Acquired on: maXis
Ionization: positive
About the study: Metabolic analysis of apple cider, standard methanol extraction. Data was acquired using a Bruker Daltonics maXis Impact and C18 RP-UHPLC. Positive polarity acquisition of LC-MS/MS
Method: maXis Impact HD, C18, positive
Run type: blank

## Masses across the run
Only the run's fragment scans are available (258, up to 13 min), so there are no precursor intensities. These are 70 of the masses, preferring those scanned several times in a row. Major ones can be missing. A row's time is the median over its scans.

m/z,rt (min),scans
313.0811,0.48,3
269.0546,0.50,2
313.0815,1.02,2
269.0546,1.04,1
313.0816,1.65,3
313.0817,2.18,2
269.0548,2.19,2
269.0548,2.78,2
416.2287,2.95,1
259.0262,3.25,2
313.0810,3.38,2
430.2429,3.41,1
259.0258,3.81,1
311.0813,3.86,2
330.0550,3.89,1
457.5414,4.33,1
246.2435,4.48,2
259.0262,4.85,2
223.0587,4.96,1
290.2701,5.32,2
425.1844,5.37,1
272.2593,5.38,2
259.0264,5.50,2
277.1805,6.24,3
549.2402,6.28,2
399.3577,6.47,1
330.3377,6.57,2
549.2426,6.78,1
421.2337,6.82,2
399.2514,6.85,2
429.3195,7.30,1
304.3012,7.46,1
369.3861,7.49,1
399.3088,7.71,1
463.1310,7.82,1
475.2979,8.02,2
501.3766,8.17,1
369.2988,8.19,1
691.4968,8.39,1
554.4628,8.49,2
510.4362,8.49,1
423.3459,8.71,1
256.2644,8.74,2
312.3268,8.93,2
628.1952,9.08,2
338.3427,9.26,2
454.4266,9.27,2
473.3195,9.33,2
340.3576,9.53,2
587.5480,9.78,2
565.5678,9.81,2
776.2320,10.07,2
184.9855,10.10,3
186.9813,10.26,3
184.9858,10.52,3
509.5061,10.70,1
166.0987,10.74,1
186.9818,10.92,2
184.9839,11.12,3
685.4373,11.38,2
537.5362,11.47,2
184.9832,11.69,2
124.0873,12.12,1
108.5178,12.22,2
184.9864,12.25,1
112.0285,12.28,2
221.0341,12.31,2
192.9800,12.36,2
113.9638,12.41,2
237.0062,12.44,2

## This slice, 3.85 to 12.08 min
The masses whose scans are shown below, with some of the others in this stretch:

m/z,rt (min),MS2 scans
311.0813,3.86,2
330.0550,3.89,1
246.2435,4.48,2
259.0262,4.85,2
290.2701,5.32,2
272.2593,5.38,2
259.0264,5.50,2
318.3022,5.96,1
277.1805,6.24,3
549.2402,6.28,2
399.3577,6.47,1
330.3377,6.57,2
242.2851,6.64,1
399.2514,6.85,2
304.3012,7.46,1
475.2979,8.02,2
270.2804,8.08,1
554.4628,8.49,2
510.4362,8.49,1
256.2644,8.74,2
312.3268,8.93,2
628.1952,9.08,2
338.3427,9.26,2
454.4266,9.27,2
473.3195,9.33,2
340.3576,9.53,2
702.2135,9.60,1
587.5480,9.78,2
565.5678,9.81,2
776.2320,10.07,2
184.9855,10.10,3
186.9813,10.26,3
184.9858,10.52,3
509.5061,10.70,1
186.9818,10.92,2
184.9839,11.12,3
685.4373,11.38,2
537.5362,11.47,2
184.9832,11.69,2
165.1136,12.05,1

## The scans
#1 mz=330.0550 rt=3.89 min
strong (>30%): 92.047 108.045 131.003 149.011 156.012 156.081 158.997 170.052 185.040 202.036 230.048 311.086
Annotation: Tentative composition C15H12N3O4S+.
Fragment ions: 108.045 = C6H6NO+; 156.012 = C6H6NO2S+ (C9H6N2O2 lost); 156.081 = C11H10N+ (C4H2N2O4S lost); 158.997 = C5H5NO3S+•; 185.040 = C12H9S+ (C3H3N3O4 lost); 202.036 = C10H6N2O3+•

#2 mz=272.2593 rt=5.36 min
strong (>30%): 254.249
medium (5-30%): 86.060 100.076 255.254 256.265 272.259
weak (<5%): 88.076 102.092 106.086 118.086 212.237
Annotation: C16H34NO2+; most likely C16H33NO2 as [M+H]+. No structure assigned.
Possible structures for C16H33NO2 [M+H]+ (probability): 0.11 CCCCCCCCCCCCN1CCOC(O)C1 (in silico); 0.89 something else
Fragment ions: 86.060 = C4H8NO+ (C12H26O lost); 100.076 = C5H10NO+ (C11H24O lost); 106.086 = C4H12NO2+ (C12H22 lost); 118.086 = C5H12NO2+ (C11H22 lost); 254.249 = C16H32NO+ (H2O lost); 272.259 = C16H34NO2+ precursor

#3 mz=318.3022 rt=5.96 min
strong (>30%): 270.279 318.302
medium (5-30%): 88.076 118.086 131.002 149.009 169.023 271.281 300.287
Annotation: Tentative composition C18H40NO3+.
Fragment ions: 88.076 = C4H10NO+; 118.086 = C5H12NO2+; 270.279 = C17H36NO+ (CH4O2 lost); 318.302 = C18H40NO3+ precursor

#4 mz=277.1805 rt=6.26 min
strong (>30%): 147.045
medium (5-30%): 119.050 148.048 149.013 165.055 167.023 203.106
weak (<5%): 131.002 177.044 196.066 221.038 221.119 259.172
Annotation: C17H25O3+; most likely C17H24O3 as [M+H]+. No structure assigned. Class: Cinnamic acids and derivatives.
Possible structures for C17H24O3 [M+H]+ (probability): 0.48 3,5-Di-tert-butyl-4-hydroxycinnamic acid, (E)-, CC(C)(C)c1cc(C=CC(=O)O)cc(C(C)(C)C)c1O; 0.06 butyl 3-(4-butoxyphenyl)prop-2-enoate, CCCCOC(=O)C=Cc1ccc(OCCCC)cc1; 0.46 something else
Fragment ions: 119.050 = C8H7O+ (C9H18O2 lost); 147.045 = C9H7O2+ (C8H18O lost); 165.055 = C9H9O3+ (C8H16 lost); 203.106 = C13H15O2+ (C4H10O lost); 221.119 = C13H17O3+ (C4H8 lost)

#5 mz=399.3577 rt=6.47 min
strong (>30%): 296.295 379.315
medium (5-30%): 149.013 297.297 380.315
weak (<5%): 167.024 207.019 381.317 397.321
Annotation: Likely pendecamaine, CCCCCCCCCCCCCCCC(=O)NCCC[N+](C)(C)CC(=O)[O-] or a close isomer (C23H46N2O3, [M+H]+). Class: Carboxylic acids and derivatives.
Fragment ions: 296.295 = C19H38NO+ (C4H9NO2 lost)

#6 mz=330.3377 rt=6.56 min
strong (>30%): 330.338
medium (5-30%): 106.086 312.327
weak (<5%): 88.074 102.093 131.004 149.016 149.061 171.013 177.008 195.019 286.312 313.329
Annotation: The ion is C20H44NO2+. Class: Fatty Acyls.
Fragment ions: 286.312 = C18H40NO+ (C2H4O lost); 312.327 = C20H42NO+ (H2O lost); 330.338 = C20H44NO2+ precursor

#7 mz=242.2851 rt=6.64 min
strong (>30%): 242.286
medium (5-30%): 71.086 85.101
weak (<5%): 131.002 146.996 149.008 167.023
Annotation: The ion is C16H36N+.
Fragment ions: 71.086 = C5H11+ (C11H25N lost); 85.101 = C6H13+ (C10H23N lost); 242.286 = C16H36N+ precursor

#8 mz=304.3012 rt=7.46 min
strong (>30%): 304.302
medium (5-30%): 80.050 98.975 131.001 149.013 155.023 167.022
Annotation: Tentative composition C21H38N+.

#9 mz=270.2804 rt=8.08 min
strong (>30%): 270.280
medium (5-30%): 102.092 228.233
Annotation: C17H36NO+; most likely C17H35NO as [M+H]+. No structure assigned.
Possible structures for C17H35NO [M+H]+ (probability): 0.10 N-(propan-2-yl)tetradecanamide, CCCCCCCCCCCCCC(=O)NC(C)C; 0.04 N,N-dimethylpentadecanamide, CCCCCCCCCCCCCCC(=O)N(C)C; 0.86 something else
Fragment ions: 102.092 = C5H12NO+ (C12H24 lost); 228.233 = C14H30NO+ (C3H6 lost); 270.280 = C17H36NO+ precursor

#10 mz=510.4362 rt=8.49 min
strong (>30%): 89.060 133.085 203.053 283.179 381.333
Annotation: Tentative composition C27H60NO7+.
Possible structures for C27H56O7 [M+NH4]+ (probability): 0.16 CCCCCCCCCCCCCCCOCCOCCOCCOCCOCCOCCO; 0.84 something else
Fragment ions: 381.333 = C24H45O3+

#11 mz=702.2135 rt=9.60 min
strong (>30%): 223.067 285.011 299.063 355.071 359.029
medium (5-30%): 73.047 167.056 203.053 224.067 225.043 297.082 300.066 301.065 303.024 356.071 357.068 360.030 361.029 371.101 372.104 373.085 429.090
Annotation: Likely siloxane background ion.

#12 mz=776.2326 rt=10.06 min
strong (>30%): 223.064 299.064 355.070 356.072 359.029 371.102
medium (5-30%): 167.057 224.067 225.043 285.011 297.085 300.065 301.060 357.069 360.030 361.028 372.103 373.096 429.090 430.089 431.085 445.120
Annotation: Likely siloxane background ion.

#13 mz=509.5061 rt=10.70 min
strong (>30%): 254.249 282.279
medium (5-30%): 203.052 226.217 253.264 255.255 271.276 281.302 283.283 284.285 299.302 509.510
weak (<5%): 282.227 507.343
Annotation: C32H65N2O2+; most likely C32H64N2O2 as [M+H]+. No structure assigned.
Possible structures for C32H64N2O2 [M+H]+ (probability): 0.50 N-[2-(tetradecanoylamino)ethyl]hexadecanamide, CCCCCCCCCCCCCCCC(=O)NCCNC(=O)CCCCCCCCCCCCC; 0.50 something else
Fragment ions: 226.217 = C14H28NO+; 253.264 = C16H33N2+; 254.249 = C16H32NO+; 271.276 = C16H35N2O+; 282.279 = C18H36NO+

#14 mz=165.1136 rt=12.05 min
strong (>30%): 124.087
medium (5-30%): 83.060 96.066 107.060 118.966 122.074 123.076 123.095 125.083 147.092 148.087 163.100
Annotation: The ion is C8H13N4+.
Fragment ions: 83.060 = C4H7N2+ (C4H6N2 lost); 107.060 = C6H7N2+ (C2H6N2 lost); 124.087 = C6H10N3+ (C2H3N lost); 125.083 = C5H9N4+ (C3H4 lost); 148.087 = C8H10N3+ (NH3 lost)

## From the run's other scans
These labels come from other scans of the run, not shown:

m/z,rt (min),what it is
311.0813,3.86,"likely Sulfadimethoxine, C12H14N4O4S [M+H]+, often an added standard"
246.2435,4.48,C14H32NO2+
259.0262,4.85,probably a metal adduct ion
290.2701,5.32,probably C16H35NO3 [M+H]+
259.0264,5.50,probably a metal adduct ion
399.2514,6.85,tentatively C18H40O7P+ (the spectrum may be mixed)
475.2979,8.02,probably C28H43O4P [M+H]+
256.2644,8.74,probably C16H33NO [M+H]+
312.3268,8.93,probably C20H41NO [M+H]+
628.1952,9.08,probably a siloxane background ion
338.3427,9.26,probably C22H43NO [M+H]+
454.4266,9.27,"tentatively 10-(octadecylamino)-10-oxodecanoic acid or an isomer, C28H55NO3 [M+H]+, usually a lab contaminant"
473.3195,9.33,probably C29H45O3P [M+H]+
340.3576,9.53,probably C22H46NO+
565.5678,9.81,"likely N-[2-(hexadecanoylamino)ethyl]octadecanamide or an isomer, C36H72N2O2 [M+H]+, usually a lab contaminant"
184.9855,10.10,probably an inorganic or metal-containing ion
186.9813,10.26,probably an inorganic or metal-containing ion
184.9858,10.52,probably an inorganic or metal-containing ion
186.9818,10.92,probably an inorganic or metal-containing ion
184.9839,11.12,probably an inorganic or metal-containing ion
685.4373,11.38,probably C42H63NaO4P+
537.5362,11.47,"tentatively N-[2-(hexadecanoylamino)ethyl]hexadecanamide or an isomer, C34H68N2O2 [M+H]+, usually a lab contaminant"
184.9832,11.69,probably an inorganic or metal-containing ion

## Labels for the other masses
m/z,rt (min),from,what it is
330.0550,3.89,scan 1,tentatively C15H12N3O4S+
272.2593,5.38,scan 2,probably C16H33NO2 [M+H]+
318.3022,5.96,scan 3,tentatively C18H40NO3+
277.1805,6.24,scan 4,probably C17H24O3 [M+H]+
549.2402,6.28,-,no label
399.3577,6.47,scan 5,"likely pendecamaine or an isomer, C23H46N2O3 [M+H]+, usually a lab contaminant"
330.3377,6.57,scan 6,C20H44NO2+
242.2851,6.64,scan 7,C16H36N+
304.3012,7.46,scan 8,tentatively C21H38N+
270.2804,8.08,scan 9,probably C17H35NO [M+H]+
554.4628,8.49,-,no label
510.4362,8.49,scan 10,tentatively C27H60NO7+
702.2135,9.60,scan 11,probably a siloxane background ion
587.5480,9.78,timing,"probably [M+Na]+ of the molecule that gives 565.5678 (likely N-[2-(hexadecanoylamino)ethyl]octadecanamide or an isomer), usually a lab contaminant"
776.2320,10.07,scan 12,probably a siloxane background ion
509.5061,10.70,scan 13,probably C32H64N2O2 [M+H]+
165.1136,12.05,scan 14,C8H13N4+

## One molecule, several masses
- At 9.81 min, 2 masses probably come from one molecule, likely N-[2-(hexadecanoylamino)ethyl]octadecanamide or an isomer (C36H72N2O2), usually a lab contaminant: 565.5678 [M+H]+ and 587.5480 [M+Na]+.